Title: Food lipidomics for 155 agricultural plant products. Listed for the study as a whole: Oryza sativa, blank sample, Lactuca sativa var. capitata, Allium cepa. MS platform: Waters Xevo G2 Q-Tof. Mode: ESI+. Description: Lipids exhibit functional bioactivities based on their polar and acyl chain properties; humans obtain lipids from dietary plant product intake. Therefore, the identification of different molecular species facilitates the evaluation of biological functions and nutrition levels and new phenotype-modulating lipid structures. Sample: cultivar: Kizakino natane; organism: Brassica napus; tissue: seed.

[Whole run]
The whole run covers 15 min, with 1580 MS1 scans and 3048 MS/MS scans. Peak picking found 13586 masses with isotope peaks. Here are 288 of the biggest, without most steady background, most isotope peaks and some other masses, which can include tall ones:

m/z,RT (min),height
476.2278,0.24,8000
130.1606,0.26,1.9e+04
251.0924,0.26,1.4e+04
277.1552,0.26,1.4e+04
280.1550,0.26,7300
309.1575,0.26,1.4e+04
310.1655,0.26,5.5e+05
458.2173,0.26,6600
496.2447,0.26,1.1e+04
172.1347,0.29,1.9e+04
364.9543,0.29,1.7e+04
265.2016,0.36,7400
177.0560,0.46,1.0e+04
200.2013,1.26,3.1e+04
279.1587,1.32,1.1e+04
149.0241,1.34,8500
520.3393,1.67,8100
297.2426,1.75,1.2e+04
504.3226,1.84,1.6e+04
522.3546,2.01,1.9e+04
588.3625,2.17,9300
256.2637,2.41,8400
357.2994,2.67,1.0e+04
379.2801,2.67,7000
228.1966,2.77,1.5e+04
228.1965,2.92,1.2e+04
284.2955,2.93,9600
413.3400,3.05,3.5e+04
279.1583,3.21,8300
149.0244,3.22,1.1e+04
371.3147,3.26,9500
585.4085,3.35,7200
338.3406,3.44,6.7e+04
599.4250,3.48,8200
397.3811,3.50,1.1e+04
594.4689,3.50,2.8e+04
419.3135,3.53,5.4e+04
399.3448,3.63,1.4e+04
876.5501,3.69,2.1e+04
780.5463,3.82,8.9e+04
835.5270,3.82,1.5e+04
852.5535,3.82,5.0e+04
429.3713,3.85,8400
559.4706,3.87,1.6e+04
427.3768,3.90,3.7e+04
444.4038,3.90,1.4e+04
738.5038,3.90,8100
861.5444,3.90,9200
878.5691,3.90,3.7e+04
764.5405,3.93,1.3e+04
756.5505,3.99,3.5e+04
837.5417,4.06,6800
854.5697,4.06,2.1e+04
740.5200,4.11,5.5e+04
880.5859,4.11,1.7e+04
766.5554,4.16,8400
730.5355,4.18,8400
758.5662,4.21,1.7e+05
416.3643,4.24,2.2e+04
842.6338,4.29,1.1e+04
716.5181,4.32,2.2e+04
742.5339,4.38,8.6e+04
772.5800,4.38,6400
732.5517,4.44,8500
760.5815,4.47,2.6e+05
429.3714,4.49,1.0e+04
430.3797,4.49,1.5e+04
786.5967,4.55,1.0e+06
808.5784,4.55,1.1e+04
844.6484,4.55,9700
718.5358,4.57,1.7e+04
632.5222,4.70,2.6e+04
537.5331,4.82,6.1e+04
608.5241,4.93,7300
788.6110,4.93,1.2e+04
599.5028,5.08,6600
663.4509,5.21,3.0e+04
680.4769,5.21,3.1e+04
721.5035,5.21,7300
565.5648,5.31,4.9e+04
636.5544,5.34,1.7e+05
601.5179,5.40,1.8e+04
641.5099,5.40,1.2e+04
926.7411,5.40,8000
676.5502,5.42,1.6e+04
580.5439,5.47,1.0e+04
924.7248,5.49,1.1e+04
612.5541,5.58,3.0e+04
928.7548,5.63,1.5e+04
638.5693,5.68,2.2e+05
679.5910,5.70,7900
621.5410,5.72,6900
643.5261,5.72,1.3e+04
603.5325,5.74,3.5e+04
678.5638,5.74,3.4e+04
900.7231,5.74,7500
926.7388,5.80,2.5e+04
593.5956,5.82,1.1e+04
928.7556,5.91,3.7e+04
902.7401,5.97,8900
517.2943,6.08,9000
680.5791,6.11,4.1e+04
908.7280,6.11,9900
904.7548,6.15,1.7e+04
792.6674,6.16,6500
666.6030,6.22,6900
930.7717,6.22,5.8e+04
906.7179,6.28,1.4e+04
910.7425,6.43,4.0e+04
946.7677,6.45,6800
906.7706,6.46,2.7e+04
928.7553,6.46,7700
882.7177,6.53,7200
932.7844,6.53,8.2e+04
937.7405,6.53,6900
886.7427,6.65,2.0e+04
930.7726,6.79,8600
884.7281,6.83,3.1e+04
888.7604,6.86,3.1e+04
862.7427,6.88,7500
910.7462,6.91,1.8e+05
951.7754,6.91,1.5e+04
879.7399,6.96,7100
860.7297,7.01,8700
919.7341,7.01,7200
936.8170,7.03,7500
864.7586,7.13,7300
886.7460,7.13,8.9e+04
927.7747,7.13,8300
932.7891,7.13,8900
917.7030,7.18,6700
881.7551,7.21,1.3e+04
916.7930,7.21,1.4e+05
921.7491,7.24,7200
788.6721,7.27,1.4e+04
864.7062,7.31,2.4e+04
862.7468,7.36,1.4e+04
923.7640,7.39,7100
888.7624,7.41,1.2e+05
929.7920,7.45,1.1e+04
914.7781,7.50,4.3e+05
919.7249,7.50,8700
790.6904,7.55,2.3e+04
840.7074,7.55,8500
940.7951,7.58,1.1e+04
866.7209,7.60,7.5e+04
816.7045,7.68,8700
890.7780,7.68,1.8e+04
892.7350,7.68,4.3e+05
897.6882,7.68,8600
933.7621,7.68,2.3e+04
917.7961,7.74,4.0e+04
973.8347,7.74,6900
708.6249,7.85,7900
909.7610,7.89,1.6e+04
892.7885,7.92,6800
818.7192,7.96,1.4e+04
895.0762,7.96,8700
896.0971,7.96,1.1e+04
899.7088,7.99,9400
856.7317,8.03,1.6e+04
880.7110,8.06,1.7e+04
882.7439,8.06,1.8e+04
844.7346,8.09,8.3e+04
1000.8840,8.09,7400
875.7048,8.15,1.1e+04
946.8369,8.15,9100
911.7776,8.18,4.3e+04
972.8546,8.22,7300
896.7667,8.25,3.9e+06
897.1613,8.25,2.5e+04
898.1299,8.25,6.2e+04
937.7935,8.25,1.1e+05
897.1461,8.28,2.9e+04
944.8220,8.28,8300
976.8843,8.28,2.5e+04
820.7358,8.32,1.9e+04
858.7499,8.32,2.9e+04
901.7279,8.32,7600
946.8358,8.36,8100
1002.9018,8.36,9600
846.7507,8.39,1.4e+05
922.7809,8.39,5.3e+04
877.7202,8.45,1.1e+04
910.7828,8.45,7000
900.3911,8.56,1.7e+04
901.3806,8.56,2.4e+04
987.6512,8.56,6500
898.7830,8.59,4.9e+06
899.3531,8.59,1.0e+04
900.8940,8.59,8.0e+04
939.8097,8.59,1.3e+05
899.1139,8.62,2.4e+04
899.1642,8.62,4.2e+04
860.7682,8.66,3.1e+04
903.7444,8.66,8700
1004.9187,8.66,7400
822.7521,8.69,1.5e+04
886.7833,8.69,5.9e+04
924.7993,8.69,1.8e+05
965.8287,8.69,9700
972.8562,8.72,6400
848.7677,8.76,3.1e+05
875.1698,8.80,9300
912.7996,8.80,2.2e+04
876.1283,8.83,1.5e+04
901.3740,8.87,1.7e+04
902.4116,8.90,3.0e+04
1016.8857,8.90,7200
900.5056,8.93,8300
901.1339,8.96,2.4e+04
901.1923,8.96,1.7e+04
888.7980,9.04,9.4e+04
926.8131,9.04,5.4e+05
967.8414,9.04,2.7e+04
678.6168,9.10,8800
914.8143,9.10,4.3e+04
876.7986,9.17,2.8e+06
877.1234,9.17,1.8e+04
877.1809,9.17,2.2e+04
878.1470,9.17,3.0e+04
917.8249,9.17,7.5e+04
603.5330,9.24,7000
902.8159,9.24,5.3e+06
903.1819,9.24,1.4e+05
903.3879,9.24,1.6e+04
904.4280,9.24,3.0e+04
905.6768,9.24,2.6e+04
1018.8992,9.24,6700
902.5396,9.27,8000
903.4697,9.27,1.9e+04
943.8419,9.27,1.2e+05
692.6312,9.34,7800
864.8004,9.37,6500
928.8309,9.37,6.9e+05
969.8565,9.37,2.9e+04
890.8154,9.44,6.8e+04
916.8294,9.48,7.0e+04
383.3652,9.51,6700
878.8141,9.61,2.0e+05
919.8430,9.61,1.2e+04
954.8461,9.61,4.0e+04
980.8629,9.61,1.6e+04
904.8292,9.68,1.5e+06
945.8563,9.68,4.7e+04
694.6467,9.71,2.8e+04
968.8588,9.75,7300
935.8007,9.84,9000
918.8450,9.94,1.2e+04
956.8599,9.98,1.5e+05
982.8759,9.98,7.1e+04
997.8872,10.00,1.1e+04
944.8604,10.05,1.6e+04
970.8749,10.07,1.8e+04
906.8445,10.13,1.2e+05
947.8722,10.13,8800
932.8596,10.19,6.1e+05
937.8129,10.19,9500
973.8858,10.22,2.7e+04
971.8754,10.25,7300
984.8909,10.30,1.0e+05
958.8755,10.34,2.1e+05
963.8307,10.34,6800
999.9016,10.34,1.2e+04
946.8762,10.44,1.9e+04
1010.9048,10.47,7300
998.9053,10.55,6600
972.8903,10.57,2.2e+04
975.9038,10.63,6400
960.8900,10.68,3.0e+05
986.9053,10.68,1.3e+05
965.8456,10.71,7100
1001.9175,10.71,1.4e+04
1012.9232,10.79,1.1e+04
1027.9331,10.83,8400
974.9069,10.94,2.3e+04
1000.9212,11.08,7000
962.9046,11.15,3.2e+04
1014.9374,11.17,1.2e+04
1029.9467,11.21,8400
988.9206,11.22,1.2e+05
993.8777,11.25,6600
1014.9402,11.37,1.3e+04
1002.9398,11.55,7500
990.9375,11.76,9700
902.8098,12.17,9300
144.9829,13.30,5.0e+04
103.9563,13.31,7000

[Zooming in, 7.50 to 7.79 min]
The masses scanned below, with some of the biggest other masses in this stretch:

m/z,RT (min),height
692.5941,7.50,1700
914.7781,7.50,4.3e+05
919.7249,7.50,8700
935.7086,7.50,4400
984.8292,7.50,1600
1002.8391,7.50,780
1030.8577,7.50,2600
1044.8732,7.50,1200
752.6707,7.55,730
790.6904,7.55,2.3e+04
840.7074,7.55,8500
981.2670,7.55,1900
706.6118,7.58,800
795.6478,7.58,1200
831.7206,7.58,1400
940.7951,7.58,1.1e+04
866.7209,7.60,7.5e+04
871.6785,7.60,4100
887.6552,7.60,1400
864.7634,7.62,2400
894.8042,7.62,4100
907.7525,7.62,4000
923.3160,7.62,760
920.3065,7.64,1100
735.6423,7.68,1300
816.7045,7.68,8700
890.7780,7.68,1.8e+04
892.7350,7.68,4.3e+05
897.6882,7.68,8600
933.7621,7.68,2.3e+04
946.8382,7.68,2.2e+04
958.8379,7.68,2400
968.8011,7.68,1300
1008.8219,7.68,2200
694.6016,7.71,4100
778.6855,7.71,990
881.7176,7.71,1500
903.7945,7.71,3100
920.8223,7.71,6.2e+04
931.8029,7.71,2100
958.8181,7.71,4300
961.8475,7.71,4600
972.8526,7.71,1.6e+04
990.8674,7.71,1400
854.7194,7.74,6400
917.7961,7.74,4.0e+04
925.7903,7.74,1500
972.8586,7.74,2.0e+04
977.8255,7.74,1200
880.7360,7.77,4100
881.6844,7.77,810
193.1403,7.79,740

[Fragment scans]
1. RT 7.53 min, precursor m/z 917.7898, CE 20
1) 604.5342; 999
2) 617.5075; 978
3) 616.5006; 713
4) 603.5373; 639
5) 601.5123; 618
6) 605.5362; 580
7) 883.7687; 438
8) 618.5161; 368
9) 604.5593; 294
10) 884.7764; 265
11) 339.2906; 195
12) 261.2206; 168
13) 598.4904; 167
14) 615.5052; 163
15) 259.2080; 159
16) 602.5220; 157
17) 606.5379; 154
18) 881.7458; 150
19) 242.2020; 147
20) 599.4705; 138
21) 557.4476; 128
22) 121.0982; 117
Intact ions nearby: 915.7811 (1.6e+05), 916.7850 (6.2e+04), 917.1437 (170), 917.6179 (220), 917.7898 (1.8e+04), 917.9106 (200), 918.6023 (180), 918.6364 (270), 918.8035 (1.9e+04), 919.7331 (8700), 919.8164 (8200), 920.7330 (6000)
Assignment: Best ion formula, uncertain: C57H106NO7+. What was isolated is the M+1 isotope of that ion.

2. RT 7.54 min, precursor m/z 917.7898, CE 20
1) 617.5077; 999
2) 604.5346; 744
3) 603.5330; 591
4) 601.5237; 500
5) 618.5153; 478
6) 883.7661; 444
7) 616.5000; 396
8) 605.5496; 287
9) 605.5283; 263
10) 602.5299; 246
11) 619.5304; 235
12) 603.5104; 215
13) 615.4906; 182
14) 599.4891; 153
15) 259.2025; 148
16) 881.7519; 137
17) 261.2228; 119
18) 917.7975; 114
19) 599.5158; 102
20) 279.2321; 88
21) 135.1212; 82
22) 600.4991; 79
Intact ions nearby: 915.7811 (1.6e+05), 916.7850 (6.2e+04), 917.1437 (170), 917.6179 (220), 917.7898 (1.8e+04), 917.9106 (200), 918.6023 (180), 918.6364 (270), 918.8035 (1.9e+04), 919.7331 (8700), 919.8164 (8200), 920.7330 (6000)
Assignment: Best ion formula, uncertain: C57H106NO7+. What was isolated is the M+1 isotope of that ion.

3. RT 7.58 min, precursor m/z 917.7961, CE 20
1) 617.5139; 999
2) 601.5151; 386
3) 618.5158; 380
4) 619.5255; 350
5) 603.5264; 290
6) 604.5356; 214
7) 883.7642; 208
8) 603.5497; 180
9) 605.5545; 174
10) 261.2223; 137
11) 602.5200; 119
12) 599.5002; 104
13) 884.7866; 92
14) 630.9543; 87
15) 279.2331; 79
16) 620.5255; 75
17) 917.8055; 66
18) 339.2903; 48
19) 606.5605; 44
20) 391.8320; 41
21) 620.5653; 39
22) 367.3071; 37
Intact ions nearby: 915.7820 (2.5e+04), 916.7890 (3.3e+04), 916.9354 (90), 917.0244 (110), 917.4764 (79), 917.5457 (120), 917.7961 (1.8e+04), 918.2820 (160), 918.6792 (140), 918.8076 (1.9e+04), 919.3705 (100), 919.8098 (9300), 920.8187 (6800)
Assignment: Composition C57H106NO7+; not identified further. What was isolated is the M+1 isotope of that ion.

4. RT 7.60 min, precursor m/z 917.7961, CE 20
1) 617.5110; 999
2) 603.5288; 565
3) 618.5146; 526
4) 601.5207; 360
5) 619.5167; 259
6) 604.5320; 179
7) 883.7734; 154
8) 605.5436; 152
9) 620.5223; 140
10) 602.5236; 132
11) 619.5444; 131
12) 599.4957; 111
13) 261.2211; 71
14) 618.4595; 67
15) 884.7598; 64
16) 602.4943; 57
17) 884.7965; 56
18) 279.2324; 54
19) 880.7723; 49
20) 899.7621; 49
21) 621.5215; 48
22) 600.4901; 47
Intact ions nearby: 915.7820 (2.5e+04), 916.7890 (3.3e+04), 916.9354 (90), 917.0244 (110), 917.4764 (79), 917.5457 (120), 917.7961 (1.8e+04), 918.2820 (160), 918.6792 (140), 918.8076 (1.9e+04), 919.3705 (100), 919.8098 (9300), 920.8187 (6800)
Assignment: Composition C57H106NO7+; not identified further. What was isolated is the M+1 isotope of that ion.

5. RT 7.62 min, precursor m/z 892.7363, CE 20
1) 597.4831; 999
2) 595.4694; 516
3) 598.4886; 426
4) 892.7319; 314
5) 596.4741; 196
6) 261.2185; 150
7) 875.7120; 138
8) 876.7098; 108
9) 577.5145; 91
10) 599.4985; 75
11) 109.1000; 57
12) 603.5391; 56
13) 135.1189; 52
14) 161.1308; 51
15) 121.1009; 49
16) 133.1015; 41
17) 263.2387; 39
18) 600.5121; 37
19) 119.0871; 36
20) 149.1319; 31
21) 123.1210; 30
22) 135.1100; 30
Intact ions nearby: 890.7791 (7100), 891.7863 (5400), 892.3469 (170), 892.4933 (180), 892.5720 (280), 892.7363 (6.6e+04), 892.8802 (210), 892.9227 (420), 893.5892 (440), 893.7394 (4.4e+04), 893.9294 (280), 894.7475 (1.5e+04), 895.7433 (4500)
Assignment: triacylglycerol; TG 54:8; C57H94O6; [M+NH4]+.
Fragment ions: 892.7319 = C57H98NO6+ precursor; 876.7098 = C56H94NO6+ (loss of CH4); 875.7120 = C57H95O6+ (loss of NH3); 595.4694 = C39H63O4+; 133.1015 = C10H13+; 121.1009 = C9H13+

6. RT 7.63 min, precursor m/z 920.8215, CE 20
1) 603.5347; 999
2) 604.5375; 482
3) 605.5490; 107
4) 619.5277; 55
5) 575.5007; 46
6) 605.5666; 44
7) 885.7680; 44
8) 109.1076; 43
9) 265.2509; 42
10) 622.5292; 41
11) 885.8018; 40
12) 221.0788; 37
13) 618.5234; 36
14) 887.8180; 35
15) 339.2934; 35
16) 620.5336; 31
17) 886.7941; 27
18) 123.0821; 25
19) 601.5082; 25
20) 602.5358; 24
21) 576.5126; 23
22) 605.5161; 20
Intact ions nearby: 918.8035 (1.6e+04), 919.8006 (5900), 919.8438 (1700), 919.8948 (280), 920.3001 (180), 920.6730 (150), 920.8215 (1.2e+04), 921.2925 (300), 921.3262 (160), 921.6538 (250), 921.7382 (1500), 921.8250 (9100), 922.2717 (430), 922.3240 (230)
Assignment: Best ion formula, uncertain: C57H110NO7+.
Fragment ions: 619.5277 = C39H71O5+; 605.5490 = C39H73O4+; 603.5347 = C39H71O4+; 575.5007 = C37H67O4+

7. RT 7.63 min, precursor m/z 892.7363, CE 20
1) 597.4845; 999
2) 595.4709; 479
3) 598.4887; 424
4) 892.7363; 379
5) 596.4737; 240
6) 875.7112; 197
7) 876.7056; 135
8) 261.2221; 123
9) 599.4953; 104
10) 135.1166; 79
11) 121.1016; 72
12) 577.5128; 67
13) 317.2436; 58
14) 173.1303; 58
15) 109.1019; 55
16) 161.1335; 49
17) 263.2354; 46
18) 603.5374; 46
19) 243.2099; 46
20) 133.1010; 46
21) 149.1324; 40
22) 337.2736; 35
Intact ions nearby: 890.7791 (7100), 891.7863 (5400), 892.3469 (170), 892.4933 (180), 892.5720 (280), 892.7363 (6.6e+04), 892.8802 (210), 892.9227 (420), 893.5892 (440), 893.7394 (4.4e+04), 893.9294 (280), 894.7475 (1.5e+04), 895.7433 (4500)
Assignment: Level 3: TG 54:8 | C57H94O6 | [M+NH4]+.
Fragment ions: 892.7363 = C57H98NO6+ precursor; 876.7056 = C56H94NO6+ (loss of CH4); 875.7112 = C57H95O6+ (loss of NH3); 597.4845 = C39H65O4+; 595.4709 = C39H63O4+; 263.2354 = C18H31O+; 261.2221 = C18H29O+; 243.2099 = C18H27+; 161.1335 = C12H17+; 149.1324 = C11H17+; 135.1166 = C10H15+; 133.1010 = C10H13+; 121.1016 = C9H13+; 109.1019 = C8H13+

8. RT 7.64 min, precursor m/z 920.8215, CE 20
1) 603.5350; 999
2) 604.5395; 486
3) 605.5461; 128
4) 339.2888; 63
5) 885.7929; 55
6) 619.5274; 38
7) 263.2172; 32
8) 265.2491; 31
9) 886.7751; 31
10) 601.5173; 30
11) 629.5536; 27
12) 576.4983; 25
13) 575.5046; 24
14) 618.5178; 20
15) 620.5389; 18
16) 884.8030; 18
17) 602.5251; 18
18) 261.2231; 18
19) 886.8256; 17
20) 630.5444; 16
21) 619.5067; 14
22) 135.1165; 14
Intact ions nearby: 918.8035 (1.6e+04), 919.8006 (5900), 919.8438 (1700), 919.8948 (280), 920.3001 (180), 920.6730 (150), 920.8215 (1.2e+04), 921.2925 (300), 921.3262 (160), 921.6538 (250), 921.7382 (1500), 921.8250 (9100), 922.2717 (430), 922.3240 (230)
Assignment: Best ion formula, uncertain: C57H110NO7+.
Fragment ions: 885.7929 = C57H105O6+ (loss of H2O + NH3); 603.5350 = C39H71O4+; 339.2888 = C21H39O3+

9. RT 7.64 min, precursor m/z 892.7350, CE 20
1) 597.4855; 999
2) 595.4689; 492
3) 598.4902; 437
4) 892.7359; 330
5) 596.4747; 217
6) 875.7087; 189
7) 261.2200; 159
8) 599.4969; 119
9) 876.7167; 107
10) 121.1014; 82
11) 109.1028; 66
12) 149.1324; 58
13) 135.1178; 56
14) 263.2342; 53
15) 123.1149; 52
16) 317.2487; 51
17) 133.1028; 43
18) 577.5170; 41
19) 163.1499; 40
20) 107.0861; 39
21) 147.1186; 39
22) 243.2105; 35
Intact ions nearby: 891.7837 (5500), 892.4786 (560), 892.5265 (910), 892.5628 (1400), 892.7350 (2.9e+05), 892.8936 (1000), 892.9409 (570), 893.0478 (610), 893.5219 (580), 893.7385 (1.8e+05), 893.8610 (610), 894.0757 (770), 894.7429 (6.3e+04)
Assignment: [M+NH4]+ of TG 54:8, C57H94O6 (rule-based lipid annotation). Only the total of carbons and double bonds is known.
Fragment ions: 892.7359 = C57H98NO6+ precursor; 876.7167 = C57H96O6+•; 875.7087 = C57H95O6+ (loss of NH3); 597.4855 = C39H65O4+; 595.4689 = C39H63O4+; 577.5170 = C37H69O4+; 317.2487 = C21H33O2+; 261.2200 = C18H29O+; 149.1324 = C11H17+; 135.1178 = C10H15+; 121.1014 = C9H13+

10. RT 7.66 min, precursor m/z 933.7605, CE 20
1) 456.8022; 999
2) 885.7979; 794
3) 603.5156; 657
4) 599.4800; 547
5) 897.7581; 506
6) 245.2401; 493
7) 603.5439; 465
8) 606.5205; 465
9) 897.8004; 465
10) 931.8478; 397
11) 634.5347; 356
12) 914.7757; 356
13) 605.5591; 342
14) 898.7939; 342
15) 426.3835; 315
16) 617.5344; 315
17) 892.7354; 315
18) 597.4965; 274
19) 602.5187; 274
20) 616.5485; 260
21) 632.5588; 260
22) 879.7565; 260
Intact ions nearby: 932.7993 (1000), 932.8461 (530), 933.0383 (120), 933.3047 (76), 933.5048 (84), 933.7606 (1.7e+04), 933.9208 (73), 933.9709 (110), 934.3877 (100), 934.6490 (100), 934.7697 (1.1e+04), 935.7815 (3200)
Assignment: Composition C59H101N2O6+; not identified further. Another ion of the same compound would help confirm this.
Fragment ions: 892.7354 = C57H98NO6+ (loss of C2H3N); 879.7565 = C56H99N2O5+ (loss of C3H2O); 634.5347 = C43H70O3+•; 632.5588 = C40H74NO4+; 617.5344 = C39H71NO4+•; 606.5205 = C38H70O5+•; 605.5591 = C38H73N2O3+; 603.5439 = C38H71N2O3+; 603.5156 = C42H67O2+; 602.5187 = C41H66N2O+•

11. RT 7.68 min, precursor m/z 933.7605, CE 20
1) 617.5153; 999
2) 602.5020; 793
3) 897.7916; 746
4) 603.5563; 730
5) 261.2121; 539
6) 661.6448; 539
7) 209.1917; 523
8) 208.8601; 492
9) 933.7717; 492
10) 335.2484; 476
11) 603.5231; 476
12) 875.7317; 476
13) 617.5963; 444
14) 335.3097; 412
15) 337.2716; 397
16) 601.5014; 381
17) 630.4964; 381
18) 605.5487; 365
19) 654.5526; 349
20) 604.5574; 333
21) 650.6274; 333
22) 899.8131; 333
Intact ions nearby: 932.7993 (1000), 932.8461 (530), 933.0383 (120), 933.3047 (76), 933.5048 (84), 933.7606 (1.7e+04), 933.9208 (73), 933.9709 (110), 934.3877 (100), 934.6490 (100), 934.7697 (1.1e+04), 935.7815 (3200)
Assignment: Composition C59H101N2O6+; not identified further. Another ion of the same compound would help confirm this.
Fragment ions: 933.7717 = C59H101N2O6+ precursor; 875.7317 = C57H97NO5+•; 650.6274 = C45H80NO+; 630.4964 = C38H66N2O5+•; 617.5963 = C40H77N2O2+; 617.5153 = C39H69O5+; 603.5563 = C36H75O6+; 603.5231 = C41H67N2O+; 602.5020 = C37H66N2O4+•; 601.5014 = C42H65O2+; 337.2716 = C16H37N2O5+; 335.2484 = C23H31N2+

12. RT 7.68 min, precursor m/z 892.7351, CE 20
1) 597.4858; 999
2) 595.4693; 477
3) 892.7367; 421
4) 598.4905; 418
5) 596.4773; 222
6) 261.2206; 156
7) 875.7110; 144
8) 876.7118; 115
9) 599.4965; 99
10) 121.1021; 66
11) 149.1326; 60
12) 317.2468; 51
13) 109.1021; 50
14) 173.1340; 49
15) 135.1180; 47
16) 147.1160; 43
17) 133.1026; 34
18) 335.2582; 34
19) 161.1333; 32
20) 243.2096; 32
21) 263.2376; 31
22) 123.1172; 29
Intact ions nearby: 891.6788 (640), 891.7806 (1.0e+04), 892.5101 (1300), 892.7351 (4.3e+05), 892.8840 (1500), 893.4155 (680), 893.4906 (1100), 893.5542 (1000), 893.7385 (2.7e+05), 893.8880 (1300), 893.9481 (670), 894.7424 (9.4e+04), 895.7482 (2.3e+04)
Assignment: Level 3: TG 54:8 | C57H94O6 | [M+NH4]+.
Fragment ions: 892.7367 = C57H98NO6+ precursor; 876.7118 = C56H94NO6+ (loss of CH4); 875.7110 = C57H95O6+ (loss of NH3); 597.4858 = C39H65O4+; 596.4773 = C39H64O4+•; 595.4693 = C39H63O4+; 317.2468 = C21H33O2+; 261.2206 = C18H29O+; 149.1326 = C11H17+; 147.1160 = C11H15+; 121.1021 = C9H13+; 109.1021 = C8H13+

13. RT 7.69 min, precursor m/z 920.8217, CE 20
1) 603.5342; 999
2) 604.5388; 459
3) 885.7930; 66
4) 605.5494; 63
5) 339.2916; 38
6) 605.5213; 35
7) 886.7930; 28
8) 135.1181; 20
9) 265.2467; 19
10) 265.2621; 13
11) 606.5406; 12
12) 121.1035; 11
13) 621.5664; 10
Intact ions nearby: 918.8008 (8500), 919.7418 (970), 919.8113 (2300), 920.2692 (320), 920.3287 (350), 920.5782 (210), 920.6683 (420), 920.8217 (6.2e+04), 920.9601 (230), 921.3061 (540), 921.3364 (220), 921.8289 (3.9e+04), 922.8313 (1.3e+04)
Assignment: Best ion formula, uncertain: C57H110NO7+.
Fragment ions: 885.7930 = C57H105O6+ (loss of H2O + NH3); 605.5494 = C39H73O4+; 603.5342 = C39H71O4+

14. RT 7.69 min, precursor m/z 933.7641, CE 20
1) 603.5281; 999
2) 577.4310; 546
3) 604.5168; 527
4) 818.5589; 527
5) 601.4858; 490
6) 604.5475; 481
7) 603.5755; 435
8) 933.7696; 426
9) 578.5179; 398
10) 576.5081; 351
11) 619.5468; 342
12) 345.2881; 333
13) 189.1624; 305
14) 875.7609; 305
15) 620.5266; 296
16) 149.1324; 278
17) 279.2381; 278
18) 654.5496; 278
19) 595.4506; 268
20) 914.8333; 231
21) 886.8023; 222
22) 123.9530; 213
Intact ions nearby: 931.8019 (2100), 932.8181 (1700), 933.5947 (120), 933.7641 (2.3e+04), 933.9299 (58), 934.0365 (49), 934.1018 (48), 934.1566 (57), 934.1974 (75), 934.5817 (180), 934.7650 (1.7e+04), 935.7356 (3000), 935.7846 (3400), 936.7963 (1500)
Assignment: Composition C59H101N2O6+; not identified further. Another ion of the same compound would help confirm this.
Fragment ions: 933.7696 = C59H101N2O6+ precursor; 875.7609 = C57H99N2O4+ (loss of C2H2O2); 620.5266 = C38H70NO5+; 619.5468 = C43H71O2+; 604.5168 = C37H68N2O4+•; 603.5755 = C43H73N+•; 595.4506 = C37H59N2O4+; 577.4310 = C34H59NO6+•; 149.1324 = C11H17+

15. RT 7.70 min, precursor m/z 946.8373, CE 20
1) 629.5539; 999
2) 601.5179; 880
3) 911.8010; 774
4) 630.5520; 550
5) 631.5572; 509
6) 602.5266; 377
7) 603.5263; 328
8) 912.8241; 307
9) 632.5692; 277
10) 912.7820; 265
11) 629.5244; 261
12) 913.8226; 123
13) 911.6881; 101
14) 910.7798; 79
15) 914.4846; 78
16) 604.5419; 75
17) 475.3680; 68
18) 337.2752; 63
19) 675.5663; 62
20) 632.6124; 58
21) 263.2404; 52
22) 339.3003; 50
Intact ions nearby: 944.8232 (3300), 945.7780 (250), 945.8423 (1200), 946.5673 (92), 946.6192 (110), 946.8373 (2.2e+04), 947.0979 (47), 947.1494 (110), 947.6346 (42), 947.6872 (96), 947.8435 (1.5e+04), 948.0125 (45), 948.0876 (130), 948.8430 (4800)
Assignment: Composition C59H112NO7+; not identified further.
Fragment ions: 911.8010 = C59H107O6+ (loss of H2O + NH3); 631.5572 = C40H73NO4+•; 629.5539 = C41H73O4+; 602.5266 = C39H70O4+•; 601.5179 = C39H69O4+; 337.2752 = C21H37O3+

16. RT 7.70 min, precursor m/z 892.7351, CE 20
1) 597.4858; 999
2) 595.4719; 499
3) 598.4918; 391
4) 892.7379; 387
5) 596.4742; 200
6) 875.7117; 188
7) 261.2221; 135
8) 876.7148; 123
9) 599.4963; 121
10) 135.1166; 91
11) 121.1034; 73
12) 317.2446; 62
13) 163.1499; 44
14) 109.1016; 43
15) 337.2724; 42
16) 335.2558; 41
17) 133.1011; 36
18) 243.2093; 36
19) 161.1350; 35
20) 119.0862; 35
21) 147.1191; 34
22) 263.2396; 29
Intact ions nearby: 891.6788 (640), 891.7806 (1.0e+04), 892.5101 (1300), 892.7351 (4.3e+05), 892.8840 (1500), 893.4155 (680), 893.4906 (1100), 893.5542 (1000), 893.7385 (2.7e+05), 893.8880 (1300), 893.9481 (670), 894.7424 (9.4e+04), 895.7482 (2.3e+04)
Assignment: triacylglycerol; TG 54:8; C57H94O6; [M+NH4]+. Sum composition; the individual chains are not resolved.
Fragment ions: 892.7379 = C57H98NO6+ precursor; 876.7148 = C57H96O6+•; 875.7117 = C57H95O6+ (loss of NH3); 597.4858 = C39H65O4+; 595.4719 = C39H63O4+; 337.2724 = C21H37O3+; 261.2221 = C18H29O+; 135.1166 = C10H15+; 109.1016 = C8H13+

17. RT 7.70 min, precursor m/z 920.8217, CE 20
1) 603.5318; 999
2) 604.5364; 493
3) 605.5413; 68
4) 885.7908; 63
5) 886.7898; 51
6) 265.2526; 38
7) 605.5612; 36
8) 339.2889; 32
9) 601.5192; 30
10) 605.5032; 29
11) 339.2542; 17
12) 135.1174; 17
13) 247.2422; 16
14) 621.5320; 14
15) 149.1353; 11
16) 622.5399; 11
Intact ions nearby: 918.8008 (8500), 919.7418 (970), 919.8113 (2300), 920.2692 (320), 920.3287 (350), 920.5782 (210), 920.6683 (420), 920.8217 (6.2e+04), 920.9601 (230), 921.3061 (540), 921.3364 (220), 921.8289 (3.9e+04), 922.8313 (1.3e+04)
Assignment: Best ion formula, uncertain: C57H110NO7+.
Fragment ions: 886.7898 = C56H104NO6+; 885.7908 = C57H105O6+ (loss of H2O + NH3); 603.5318 = C39H71O4+

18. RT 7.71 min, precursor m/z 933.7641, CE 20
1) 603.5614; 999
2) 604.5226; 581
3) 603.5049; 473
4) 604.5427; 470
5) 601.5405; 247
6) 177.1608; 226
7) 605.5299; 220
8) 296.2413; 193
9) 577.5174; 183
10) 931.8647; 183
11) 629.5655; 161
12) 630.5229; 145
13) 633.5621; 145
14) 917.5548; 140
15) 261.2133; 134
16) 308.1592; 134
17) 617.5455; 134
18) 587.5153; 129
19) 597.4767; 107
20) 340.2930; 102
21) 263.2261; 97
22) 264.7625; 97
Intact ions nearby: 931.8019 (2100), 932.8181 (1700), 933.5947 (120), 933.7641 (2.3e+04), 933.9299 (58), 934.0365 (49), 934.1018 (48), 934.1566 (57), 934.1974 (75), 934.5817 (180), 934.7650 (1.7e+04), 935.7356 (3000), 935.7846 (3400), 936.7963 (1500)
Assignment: Composition C59H101N2O6+; not identified further. Another ion of the same compound would help confirm this.
Fragment ions: 633.5621 = C44H73O2+; 630.5229 = C43H68NO2+; 617.5455 = C35H73N2O6+; 605.5299 = C42H69O2+; 604.5226 = C42H68O2+•; 603.5614 = C42H71N2+; 601.5405 = C36H73O6+; 597.4767 = C38H63NO4+•; 177.1608 = C8H21N2O2+

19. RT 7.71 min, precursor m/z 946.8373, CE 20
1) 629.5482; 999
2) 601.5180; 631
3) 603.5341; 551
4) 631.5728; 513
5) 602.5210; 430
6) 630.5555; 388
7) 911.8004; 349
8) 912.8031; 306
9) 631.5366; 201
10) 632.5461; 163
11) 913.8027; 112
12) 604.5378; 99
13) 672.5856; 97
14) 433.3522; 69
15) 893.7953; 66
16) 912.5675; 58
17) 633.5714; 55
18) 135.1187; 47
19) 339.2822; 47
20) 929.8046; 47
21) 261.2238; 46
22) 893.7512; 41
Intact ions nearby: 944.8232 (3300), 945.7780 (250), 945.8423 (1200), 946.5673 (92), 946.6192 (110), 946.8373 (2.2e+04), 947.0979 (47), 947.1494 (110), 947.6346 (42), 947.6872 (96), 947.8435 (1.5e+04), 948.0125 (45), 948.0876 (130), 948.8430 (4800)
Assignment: Composition C59H112NO7+; not identified further.
Fragment ions: 912.8031 = C58H106NO6+; 893.7953 = C59H105O5+ (loss of 2 H2O + NH3); 632.5461 = C36H74NO7+; 630.5555 = C41H74O4+•; 629.5482 = C41H73O4+; 603.5341 = C39H71O4+; 601.5180 = C39H69O4+; 433.3522 = C24H49O6+

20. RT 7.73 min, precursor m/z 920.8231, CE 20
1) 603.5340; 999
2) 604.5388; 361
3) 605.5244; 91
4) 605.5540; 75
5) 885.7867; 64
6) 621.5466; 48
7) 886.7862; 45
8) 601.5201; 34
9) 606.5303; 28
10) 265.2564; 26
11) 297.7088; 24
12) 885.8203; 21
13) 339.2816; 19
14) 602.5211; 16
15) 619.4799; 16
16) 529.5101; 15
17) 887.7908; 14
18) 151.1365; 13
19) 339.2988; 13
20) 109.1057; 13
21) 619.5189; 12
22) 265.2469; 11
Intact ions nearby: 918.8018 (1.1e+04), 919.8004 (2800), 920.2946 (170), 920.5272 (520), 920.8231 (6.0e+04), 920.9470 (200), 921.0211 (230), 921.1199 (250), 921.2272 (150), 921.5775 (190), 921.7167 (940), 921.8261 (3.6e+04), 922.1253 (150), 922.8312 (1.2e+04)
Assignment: Best ion formula, uncertain: C57H110NO7+. Class: Glycerolipids.
Fragment ions: 886.7862 = C56H104NO6+; 885.7867 = C57H105O6+ (loss of H2O + NH3); 621.5466 = C39H73O5+; 605.5540 = C39H73O4+; 603.5340 = C39H71O4+

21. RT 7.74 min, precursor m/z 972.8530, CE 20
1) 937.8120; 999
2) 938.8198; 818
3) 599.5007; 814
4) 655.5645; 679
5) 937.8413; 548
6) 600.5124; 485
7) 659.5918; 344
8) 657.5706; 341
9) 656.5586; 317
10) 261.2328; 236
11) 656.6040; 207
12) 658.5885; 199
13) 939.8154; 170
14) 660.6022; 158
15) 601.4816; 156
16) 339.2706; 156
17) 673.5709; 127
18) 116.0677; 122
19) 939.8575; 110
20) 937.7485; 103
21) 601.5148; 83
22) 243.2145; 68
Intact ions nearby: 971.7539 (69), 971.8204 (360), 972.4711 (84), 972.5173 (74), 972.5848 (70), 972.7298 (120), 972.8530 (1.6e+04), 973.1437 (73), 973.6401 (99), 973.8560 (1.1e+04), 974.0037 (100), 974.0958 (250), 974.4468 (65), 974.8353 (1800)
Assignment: Best ion formula, uncertain: C61H114NO7+.
Fragment ions: 938.8198 = C60H108NO6+; 937.8413 = C61H111NO5+•; 660.6022 = C43H80O4+•; 658.5885 = C43H78O4+•; 657.5706 = C42H75NO4+•; 655.5645 = C43H75O4+; 601.4816 = C38H65O5+; 600.5124 = C39H68O4+•; 599.5007 = C39H67O4+

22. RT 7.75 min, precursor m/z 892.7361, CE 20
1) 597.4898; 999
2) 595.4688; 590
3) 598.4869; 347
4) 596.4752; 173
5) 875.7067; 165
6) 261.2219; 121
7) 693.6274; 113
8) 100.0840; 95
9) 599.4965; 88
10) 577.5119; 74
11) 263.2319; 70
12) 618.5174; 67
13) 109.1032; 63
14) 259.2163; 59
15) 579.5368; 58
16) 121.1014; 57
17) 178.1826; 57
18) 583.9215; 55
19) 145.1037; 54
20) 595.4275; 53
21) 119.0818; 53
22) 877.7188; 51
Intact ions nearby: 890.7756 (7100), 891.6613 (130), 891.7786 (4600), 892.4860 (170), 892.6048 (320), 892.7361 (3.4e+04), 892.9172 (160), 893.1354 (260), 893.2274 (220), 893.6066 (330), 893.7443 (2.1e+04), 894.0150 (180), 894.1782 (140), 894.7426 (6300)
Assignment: [M+NH4]+ of TG 54:8, C57H94O6 (rule-based lipid annotation).
Fragment ions: 597.4898 = C39H65O4+; 595.4688 = C39H63O4+; 579.5368 = C37H71O4+; 261.2219 = C18H29O+; 121.1014 = C9H13+

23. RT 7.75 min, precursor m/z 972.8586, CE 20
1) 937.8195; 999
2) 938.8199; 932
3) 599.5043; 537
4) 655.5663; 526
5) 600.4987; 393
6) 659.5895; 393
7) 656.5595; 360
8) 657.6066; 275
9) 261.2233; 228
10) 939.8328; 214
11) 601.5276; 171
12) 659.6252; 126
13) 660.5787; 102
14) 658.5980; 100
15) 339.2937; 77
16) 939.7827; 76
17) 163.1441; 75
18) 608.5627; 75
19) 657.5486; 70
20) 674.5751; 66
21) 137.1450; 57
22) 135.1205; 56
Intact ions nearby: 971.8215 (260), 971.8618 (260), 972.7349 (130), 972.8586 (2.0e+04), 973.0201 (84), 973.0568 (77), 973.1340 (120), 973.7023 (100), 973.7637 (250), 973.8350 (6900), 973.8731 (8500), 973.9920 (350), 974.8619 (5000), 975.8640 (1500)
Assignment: Best ion formula, uncertain: C61H114NO7+.
Fragment ions: 938.8199 = C60H108NO6+; 937.8195 = C61H109O6+ (loss of H2O + NH3); 674.5751 = C42H76NO5+; 660.5787 = C38H78NO7+; 659.6252 = C43H81NO3+•; 658.5980 = C39H80NO6+; 657.5486 = C42H73O5+; 656.5595 = C42H74NO4+; 655.5663 = C43H75O4+; 608.5627 = C38H74NO4+; 600.4987 = C38H66NO4+; 599.5043 = C39H67O4+

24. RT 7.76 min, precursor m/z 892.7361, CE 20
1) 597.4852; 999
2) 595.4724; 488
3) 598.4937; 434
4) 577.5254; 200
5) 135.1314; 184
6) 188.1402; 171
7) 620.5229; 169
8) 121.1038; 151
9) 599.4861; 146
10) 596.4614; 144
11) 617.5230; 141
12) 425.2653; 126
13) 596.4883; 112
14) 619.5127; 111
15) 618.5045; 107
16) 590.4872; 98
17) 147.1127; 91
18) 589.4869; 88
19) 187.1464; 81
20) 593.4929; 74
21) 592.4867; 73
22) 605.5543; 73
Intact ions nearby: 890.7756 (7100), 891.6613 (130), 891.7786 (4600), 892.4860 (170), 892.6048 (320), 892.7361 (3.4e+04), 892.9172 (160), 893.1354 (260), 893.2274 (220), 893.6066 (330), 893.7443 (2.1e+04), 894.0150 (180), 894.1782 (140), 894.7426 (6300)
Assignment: Lipid: TG 54:8 (C57H94O6, [M+NH4]+). Sum composition; the individual chains are not resolved.
Fragment ions: 620.5229 = C38H70NO5+; 618.5045 = C42H66O3+•; 598.4937 = C39H66O4+•; 597.4852 = C39H65O4+; 596.4883 = C35H66NO6+; 595.4724 = C39H63O4+; 593.4929 = C40H65O3+; 577.5254 = C40H67NO+•

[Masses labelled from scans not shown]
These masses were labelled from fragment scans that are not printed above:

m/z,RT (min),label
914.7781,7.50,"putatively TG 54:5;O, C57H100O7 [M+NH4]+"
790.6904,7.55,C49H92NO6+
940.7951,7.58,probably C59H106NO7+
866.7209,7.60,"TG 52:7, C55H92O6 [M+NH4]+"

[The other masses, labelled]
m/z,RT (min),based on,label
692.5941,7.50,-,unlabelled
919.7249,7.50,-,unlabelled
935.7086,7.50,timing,probably [M+K]+ of the molecule that gives 914.7781 (putatively TG 54:5;O)
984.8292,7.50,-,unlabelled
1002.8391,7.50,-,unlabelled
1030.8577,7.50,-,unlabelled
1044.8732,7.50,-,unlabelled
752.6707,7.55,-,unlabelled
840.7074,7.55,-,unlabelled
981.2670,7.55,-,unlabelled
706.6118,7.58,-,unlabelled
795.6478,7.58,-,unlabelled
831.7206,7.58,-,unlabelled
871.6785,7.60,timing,probably [M+Na]+ of the molecule that gives 866.7209 (TG 52:7)
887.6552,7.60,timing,probably [M+K]+ of the molecule that gives 866.7209 (TG 52:7)
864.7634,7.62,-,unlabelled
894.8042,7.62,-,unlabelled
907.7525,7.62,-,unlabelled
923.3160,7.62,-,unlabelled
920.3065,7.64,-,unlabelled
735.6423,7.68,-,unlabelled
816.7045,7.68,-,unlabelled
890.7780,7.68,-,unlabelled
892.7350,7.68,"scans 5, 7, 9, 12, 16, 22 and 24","TG 54:8, C57H94O6 [M+NH4]+"
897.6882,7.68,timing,probably [M+Na]+ of the molecule that gives 892.7350 (TG 54:8)
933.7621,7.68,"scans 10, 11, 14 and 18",probably C59H101N2O6+
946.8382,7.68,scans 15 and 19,C59H112NO7+
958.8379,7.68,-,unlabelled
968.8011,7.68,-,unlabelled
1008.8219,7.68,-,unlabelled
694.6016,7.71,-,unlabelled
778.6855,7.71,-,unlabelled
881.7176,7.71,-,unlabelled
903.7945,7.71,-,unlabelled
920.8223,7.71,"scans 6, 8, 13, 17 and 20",tentatively C57H110NO7+
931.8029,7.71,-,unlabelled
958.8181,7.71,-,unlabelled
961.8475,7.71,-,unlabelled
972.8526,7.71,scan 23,tentatively C61H114NO7+
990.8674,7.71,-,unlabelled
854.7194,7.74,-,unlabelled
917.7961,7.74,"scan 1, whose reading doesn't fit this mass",unlabelled
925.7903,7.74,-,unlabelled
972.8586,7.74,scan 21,tentatively C61H114NO7+
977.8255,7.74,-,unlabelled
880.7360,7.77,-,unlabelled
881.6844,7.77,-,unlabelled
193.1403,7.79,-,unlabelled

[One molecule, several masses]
- At 7.50 min, 2 masses probably come from one molecule, putatively TG 54:5;O (C57H100O7): 914.7781 [M+NH4]+ and 935.7086 [M+K]+.
- At 7.60 min, 3 masses probably come from one molecule, TG 52:7 (C55H92O6): 866.7209 [M+NH4]+, 871.6785 [M+Na]+ and 887.6552 [M+K]+.
- At 7.68 min, 2 masses probably come from one molecule, TG 54:8 (C57H94O6): 892.7350 [M+NH4]+ and 897.6882 [M+Na]+.